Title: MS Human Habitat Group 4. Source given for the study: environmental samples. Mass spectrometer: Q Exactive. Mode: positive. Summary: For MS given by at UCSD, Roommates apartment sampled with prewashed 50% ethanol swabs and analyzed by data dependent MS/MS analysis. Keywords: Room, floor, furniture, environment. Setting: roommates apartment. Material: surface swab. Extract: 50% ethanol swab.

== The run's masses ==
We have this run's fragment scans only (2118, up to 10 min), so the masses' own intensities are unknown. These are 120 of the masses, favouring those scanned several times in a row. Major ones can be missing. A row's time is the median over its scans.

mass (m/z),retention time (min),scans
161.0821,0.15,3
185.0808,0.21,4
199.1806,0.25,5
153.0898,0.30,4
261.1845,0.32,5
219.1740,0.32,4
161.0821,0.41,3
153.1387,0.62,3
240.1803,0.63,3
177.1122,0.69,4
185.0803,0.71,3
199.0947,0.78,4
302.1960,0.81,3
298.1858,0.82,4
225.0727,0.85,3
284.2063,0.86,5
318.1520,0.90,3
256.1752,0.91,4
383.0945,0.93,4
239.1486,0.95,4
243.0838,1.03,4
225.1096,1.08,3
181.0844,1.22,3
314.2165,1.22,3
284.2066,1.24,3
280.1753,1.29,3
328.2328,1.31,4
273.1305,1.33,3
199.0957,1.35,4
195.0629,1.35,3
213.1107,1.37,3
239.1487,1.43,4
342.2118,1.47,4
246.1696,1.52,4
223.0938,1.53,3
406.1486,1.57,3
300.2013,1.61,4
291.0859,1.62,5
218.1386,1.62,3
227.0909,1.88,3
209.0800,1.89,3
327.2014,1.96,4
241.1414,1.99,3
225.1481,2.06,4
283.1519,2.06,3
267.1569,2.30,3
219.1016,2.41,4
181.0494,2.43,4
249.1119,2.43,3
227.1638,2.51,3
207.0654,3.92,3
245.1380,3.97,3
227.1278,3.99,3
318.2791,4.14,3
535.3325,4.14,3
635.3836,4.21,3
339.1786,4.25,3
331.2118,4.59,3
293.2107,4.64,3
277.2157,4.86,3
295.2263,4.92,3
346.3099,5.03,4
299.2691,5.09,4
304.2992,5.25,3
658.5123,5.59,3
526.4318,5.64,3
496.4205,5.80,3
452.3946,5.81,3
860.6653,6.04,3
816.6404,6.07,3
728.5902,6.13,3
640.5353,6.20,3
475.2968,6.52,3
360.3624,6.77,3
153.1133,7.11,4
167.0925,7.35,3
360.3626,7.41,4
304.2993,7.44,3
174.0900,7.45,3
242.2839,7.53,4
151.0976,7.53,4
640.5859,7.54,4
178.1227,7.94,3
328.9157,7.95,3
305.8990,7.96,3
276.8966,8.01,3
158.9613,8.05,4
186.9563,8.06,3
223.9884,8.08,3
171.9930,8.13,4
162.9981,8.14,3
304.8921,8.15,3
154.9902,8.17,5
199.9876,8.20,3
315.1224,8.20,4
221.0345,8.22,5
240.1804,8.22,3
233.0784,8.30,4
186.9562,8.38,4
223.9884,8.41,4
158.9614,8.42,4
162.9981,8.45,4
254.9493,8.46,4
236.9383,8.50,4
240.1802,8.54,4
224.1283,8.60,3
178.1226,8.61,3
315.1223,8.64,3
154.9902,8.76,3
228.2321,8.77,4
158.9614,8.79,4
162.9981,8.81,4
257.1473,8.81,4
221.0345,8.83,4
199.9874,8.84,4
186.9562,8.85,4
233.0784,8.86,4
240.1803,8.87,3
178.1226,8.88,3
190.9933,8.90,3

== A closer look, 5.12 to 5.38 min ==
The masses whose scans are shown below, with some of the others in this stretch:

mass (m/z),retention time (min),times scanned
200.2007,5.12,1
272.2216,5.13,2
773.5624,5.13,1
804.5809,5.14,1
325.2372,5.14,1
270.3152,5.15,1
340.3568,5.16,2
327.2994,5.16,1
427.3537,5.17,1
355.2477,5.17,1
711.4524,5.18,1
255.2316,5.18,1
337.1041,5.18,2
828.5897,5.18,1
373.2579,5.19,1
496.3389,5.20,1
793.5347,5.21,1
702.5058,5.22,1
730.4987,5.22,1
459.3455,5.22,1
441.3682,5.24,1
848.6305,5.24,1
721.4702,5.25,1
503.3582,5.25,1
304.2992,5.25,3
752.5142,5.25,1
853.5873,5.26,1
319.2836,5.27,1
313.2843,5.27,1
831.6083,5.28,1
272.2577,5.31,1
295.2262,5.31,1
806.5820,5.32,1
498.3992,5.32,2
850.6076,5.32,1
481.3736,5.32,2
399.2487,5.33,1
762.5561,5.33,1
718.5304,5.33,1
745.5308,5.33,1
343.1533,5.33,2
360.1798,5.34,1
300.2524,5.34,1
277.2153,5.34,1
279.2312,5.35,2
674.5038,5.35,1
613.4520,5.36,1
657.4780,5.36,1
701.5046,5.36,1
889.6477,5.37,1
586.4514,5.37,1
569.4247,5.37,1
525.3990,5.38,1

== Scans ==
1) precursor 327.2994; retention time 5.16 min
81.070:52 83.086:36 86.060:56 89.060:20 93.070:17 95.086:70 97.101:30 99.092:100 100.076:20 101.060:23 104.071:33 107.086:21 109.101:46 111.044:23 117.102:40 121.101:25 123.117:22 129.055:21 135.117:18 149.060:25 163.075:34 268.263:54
By mass alone: 109.101 C8H13+, 99.092 C5H11N2+, 95.086 C7H11+, 86.060 C4H8NO+, 81.070 C6H9+. Ranked ion formulas (unconfirmed): C19H39N2O2+, score 0.47. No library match.

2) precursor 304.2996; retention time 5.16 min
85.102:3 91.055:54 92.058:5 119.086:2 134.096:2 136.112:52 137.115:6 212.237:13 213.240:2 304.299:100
Ion formula C21H38N+; adduct and structure open. Class: Benzene and substituted derivatives.

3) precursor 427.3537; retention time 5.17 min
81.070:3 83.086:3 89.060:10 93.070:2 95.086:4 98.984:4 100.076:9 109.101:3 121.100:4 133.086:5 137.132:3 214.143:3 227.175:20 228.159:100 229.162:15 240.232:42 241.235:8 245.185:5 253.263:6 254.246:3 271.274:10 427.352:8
By mass alone: 100.076 C5H10NO+, 89.060 C4H9O2+. Ranked ion formulas (unconfirmed): C24H47N2O4+, score 0.32. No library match.

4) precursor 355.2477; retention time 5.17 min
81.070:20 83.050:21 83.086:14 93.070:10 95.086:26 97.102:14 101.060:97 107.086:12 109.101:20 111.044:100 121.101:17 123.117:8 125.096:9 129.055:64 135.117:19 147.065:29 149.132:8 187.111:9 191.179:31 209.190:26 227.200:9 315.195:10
Ion formula C20H35O5+; adduct and structure open.

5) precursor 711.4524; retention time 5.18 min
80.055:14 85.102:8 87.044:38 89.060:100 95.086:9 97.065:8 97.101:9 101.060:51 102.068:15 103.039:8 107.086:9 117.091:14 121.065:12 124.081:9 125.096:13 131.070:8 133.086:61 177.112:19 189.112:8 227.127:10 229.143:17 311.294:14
By mass alone: 117.091 C6H13O2+, 101.060 C5H9O2+, 95.086 C7H11+, 89.060 C4H9O2+, 87.044 C4H7O2+. Often a marker: 89.060 (polyethylene glycol unit); isomers are possible. Ranked ion formulas (unconfirmed): C35H67O14+, score 0.54. The first would be C35H66O14 as [M+H]+. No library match.

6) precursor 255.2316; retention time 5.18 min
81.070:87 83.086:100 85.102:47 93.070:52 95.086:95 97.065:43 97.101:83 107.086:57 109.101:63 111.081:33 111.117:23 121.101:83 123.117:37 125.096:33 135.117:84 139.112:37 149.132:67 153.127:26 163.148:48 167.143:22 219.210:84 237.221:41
Ion formula C16H31O2+; adduct and structure open. Class: Fatty Acyls.

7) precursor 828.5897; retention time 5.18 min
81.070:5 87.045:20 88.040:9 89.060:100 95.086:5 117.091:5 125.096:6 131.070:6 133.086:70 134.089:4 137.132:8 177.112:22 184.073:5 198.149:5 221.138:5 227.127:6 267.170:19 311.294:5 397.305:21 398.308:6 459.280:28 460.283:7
By mass alone: 137.132 C10H17+, 117.091 C6H13O2+, 89.060 C4H9O2+, 88.040 C3H6NO2+, 87.045 C4H7O2+. Often a marker: 89.060 (polyethylene glycol unit); isomers are possible. No formula scored well. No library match.

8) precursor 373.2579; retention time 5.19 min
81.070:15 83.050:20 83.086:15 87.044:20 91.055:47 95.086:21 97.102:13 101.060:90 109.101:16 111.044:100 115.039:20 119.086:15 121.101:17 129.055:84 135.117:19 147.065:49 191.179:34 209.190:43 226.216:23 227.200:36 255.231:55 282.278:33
Ion C20H37O6+, likely [M+H]+ of C20H36O6; structure open.

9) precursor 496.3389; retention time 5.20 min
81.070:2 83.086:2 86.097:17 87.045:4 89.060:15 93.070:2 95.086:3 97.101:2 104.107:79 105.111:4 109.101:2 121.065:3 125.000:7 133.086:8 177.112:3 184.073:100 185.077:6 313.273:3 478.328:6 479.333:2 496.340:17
Fragments are those of a lysophosphatidylcholine. Mass fits LPC 16:0, C24H50NO7P, as [M+H]+. Branching and the place of the chain on the backbone are not determined.

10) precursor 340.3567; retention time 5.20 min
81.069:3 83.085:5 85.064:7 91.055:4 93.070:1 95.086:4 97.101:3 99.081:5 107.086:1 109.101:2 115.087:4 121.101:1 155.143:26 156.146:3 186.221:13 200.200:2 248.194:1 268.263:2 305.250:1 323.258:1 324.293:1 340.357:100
Ion C22H46NO+, likely [M]+ of C22H46NO; structure open.
Structure candidates for C22H46NO [M]+, most likely first: CCCCCCCCCC[N+](C)(C)CCCCCCCCC(C)=O (in silico), p=0.21; something else, p=0.79

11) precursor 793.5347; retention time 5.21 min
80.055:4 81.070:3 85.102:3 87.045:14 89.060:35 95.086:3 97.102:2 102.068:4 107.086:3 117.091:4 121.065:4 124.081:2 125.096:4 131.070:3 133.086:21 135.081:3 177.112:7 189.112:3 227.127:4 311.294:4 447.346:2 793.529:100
By mass alone: 125.096 C8H13O+, 121.065 C8H9O+, 117.091 C6H13O2+, 89.060 C4H9O2+, 87.045 C4H7O2+. Often a marker: 89.060 (polyethylene glycol unit); isomers are possible. No formula scored well. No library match.

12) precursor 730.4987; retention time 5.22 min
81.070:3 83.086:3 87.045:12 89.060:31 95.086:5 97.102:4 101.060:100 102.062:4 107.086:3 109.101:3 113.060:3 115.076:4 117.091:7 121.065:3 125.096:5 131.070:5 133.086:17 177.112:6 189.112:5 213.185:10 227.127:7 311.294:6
By mass alone: 125.096 C8H13O+, 117.091 C6H13O2+, 101.060 C5H9O2+, 89.060 C4H9O2+, 87.045 C4H7O2+. Often a marker: 89.060 (polyethylene glycol unit); isomers are possible. Ranked ion formulas (unconfirmed): C39H73NO9P+, score 0.21. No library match.

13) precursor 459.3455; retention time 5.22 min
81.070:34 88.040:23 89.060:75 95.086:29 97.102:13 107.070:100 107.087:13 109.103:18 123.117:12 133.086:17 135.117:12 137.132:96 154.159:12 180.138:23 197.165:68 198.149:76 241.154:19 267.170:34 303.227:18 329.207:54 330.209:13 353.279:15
By mass alone: 137.132 C10H17+, 107.070 C4H11O3+, 95.086 C7H11+, 89.060 C4H9O2+, 81.070 C6H9+. Often a marker: 89.060 (polyethylene glycol unit); isomers are possible. No formula scored well. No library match.

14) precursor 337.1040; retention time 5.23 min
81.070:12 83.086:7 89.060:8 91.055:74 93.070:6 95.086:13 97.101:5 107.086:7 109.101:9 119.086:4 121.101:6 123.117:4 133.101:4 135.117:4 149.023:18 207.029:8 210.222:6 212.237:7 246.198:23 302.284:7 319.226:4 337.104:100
Best ion formula, uncertain: C18H18NaO5+. A better scan would help confirm this.

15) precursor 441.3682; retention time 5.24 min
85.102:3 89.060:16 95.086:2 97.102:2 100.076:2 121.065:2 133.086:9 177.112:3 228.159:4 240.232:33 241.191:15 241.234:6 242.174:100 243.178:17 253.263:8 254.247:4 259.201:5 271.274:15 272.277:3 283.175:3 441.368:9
Ion C25H49N2O4+, likely [M+H]+ of C25H48N2O4; structure open.

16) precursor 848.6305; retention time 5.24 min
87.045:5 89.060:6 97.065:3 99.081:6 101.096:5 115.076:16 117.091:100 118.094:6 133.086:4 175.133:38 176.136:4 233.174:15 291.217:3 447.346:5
[M+NH4]+ of C42H86O15, probably CC(O)COC(C)COC(C)COC(C)COC(C)COC(C)COC(C)COC(C)COC(C)COC(C)COC(C)COC(C)COC(C)COC(C)CO. Class: Organooxygen compounds.
Structure candidates for C42H86O15 [M+NH4]+, most likely first: CC(O)COC(C)COC(C)COC(C)COC(C)COC(C)COC(C)COC(C)COC(C)COC(C)COC(C)COC(C)COC(C)COC(C)CO, p=0.78; something else, p=0.22

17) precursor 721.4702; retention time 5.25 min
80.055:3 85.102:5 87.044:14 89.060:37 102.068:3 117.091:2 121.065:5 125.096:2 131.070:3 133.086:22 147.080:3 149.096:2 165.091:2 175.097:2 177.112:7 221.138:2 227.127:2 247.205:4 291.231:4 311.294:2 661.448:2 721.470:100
By mass alone: 117.091 C6H13O2+, 89.060 C4H9O2+, 87.044 C4H7O2+, 85.102 C6H13+. Often a marker: 89.060 (polyethylene glycol unit); isomers are possible. No formula scored well. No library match.

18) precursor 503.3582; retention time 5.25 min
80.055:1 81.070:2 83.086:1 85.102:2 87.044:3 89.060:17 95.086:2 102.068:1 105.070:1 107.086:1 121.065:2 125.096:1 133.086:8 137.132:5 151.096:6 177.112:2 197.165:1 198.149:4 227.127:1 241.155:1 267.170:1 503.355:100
By mass alone: 137.132 C10H17+, 95.086 C7H11+, 89.060 C4H9O2+, 87.044 C4H7O2+, 85.102 C6H13+. Often a marker: 89.060 (polyethylene glycol unit); isomers are possible. No formula scored well. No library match.

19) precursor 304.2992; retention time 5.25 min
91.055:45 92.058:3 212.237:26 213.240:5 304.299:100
Benzododecinium, CCCCCCCCCCCC[N+](C)(C)Cc1ccccc1 or a close isomer (C21H38N, [M]+). Class: Benzene and substituted derivatives.

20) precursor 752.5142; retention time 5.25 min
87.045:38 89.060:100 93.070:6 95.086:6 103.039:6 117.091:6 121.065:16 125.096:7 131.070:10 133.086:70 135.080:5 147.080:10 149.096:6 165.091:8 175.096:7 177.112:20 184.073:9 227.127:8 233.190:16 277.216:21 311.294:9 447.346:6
[M+NH4]+ of C38H70O13; best candidate, uncertain: CC(C)(C)CC(C)(C)c1ccc(OCCOCCOCCOCCOCCOCCOCCOCCOCCOCCOCCOCCO)cc1.
Structure candidates for C38H70O13 [M+NH4]+, most likely first: CC(C)(C)CC(C)(C)c1ccc(OCCOCCOCCOCCOCCOCCOCCOCCOCCOCCOCCOCCO)cc1, p=0.56; CCCCCCCCc1ccc(OCCOCCOCCOCCOCCOCCOCCOCCOCCOCCOCCOCCO)cc1, p=0.08; something else, p=0.36

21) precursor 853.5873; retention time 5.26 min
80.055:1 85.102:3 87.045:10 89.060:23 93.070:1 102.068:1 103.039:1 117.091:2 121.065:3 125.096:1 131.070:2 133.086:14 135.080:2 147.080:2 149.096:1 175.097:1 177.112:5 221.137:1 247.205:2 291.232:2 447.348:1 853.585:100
Comes out with scan 16, and the two masses fit one molecule, C42H86O15, as [M+NH4]+ there and [M+Na]+ here. [M+Na]+ of C42H86O15, probably CC(O)COC(C)COC(C)COC(C)COC(C)COC(C)COC(C)COC(C)COC(C)COC(C)COC(C)COC(C)COC(C)COC(C)CO. Class: Organooxygen compounds. Another ion of the same compound would help confirm this.

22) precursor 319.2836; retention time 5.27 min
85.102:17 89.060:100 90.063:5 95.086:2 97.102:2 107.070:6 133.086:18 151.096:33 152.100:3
C18H38O4, [M+H]+: Triethylene Glycol Monododecyl Ether or an isomer (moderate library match). CCCCCCCCCCCCOCCOCCOCCO The spectrum does not place double bonds or branches.

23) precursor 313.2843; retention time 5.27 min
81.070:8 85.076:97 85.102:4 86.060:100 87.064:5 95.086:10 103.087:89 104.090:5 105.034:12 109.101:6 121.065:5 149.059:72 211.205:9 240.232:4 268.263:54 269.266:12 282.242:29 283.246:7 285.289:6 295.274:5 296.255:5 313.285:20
Ion C18H37N2O2+, likely [M+H]+ of C18H36N2O2; structure open.

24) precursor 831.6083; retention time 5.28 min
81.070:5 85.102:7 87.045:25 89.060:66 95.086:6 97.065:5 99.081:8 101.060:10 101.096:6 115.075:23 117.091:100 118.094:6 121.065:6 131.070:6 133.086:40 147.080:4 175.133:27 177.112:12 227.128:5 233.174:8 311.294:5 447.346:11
By mass alone: 117.091 C6H13O2+, 115.075 C6H11O2+, 101.060 C5H9O2+, 89.060 C4H9O2+, 87.045 C4H7O2+. Often a marker: 89.060 (polyethylene glycol unit); isomers are possible. No formula scored well. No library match.

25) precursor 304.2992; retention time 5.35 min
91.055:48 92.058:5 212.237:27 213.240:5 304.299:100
Benzododecinium, CCCCCCCCCCCC[N+](C)(C)Cc1ccccc1 or a close isomer (C21H38N, [M]+). Class: Benzene and substituted derivatives.

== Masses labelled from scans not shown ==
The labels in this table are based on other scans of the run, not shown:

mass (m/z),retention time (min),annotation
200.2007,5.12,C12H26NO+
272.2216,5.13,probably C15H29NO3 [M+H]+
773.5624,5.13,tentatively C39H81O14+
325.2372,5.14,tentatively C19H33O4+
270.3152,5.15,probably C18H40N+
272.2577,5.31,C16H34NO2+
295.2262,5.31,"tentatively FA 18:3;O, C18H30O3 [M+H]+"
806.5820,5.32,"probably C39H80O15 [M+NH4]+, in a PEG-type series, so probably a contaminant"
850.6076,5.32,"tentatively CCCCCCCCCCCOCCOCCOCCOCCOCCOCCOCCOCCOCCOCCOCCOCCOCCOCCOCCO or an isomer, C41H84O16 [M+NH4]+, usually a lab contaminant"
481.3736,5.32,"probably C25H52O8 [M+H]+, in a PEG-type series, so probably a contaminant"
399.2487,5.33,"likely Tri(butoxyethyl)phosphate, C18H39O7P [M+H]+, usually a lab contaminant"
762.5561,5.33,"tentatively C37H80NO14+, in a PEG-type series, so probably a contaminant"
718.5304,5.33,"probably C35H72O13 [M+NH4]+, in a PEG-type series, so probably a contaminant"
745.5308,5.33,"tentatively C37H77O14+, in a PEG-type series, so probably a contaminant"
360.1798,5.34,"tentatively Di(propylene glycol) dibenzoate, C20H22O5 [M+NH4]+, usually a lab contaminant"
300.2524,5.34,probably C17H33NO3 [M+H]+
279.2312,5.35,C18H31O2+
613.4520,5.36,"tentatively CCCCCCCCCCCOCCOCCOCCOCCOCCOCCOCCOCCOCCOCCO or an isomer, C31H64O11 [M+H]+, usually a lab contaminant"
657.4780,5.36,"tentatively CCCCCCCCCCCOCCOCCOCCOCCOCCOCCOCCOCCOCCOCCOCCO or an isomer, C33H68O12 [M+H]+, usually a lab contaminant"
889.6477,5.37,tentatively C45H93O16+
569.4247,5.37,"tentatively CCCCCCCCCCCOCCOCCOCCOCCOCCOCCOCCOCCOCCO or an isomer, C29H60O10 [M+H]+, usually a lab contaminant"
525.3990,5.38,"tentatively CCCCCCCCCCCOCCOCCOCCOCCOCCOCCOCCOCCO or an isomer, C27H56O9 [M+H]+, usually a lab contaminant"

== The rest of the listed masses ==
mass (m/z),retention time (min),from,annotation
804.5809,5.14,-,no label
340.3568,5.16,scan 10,probably C22H46NO [M]+
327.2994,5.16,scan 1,no label
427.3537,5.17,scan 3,no label
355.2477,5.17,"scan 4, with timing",probably [M+H-H2O]+ of the molecule that gives 373.2579 (C20H36O6)
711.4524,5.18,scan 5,no label
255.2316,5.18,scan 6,C16H31O2+
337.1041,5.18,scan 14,tentatively C18H18NaO5+
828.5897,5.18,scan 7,no label
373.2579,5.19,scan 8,probably C20H36O6 [M+H]+
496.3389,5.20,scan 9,"LPC 16:0, C24H50NO7P [M+H]+"
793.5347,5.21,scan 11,no label
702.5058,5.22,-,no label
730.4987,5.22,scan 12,no label
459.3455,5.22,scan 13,no label
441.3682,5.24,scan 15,probably C25H48N2O4 [M+H]+
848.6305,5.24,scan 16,"likely CC(O)COC(C)COC(C)COC(C)COC(C)COC(C)COC(C)COC(C)COC(C)COC(C)COC(C)COC(C)COC(C)COC(C)CO, C42H86O15 [M+NH4]+, usually a lab contaminant"
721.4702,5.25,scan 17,no label
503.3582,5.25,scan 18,no label
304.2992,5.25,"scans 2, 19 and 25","Benzododecinium or an isomer, C21H38N [M]+, usually a lab contaminant"
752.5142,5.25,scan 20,"tentatively CC(C)(C)CC(C)(C)c1ccc(OCCOCCOCCOCCOCCOCCOCCOCCOCCOCCOCCOCCO)cc1, C38H70O13 [M+NH4]+, usually a lab contaminant"
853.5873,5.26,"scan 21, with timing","probably [M+Na]+ of the molecule that gives 848.6305 (C42H86O15), usually a lab contaminant"
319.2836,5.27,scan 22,"tentatively Triethylene Glycol Monododecyl Ether or an isomer, C18H38O4 [M+H]+, usually a lab contaminant"
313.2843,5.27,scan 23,probably C18H36N2O2 [M+H]+
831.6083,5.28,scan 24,no label
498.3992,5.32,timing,"probably [M+NH4]+ of the molecule that gives 481.3736 (C25H52O8), in a PEG-type series, so probably a contaminant"
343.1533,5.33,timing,"probably [M+H]+ of the molecule that gives 360.1798 (tentatively Di(propylene glycol) dibenzoate), usually a lab contaminant"
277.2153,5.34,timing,probably [M+H-H2O]+ of the molecule that gives 295.2262 (tentatively FA 18:3;O)
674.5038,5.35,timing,"probably [M+NH4]+ of the molecule that gives 657.4780 (C33H68O12), usually a lab contaminant"
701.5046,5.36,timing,"probably [M+H]+ of the molecule that gives 718.5304 (C35H72O13), in a PEG-type series, so probably a contaminant"
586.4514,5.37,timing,"probably [M+NH4]+ of the molecule that gives 569.4247 (tentatively CCCCCCCCCCCOCCOCCOCCOCCOCCOCCOCCOCCOCCO or an isomer), usually a lab contaminant"

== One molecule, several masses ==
- At 5.19 min, 2 masses probably come from one molecule, C20H36O6: 373.2579 [M+H]+ and 355.2477 [M+H-H2O]+.
- At 5.24 min, 2 masses probably come from one molecule, likely CC(O)COC(C)COC(C)COC(C)COC(C)COC(C)COC(C)COC(C)COC(C)COC(C)COC(C)COC(C)COC(C)COC(C)CO (C42H86O15), usually a lab contaminant: 848.6305 [M+NH4]+ and 853.5873 [M+Na]+.
- At 5.31 min, 2 masses probably come from one molecule, tentatively FA 18:3;O (C18H30O3): 295.2262 [M+H]+ and 277.2153 [M+H-H2O]+.
- At 5.32 min, 2 masses probably come from one molecule, C25H52O8, in a PEG-type series, so probably a contaminant: 481.3736 [M+H]+ and 498.3992 [M+NH4]+.
- At 5.33 min, 2 masses probably come from one molecule, C35H72O13, in a PEG-type series, so probably a contaminant: 718.5304 [M+NH4]+ and 701.5046 [M+H]+.
- At 5.34 min, 2 masses probably come from one molecule, tentatively Di(propylene glycol) dibenzoate (C20H22O5), usually a lab contaminant: 360.1798 [M+NH4]+ and 343.1533 [M+H]+.
- At 5.36 min, 2 masses probably come from one molecule, tentatively CCCCCCCCCCCOCCOCCOCCOCCOCCOCCOCCOCCOCCOCCOCCO or an isomer (C33H68O12), usually a lab contaminant: 657.4780 [M+H]+ and 674.5038 [M+NH4]+.
- At 5.37 min, 2 masses probably come from one molecule, tentatively CCCCCCCCCCCOCCOCCOCCOCCOCCOCCOCCOCCOCCO or an isomer (C29H60O10), usually a lab contaminant: 569.4247 [M+H]+ and 586.4514 [M+NH4]+.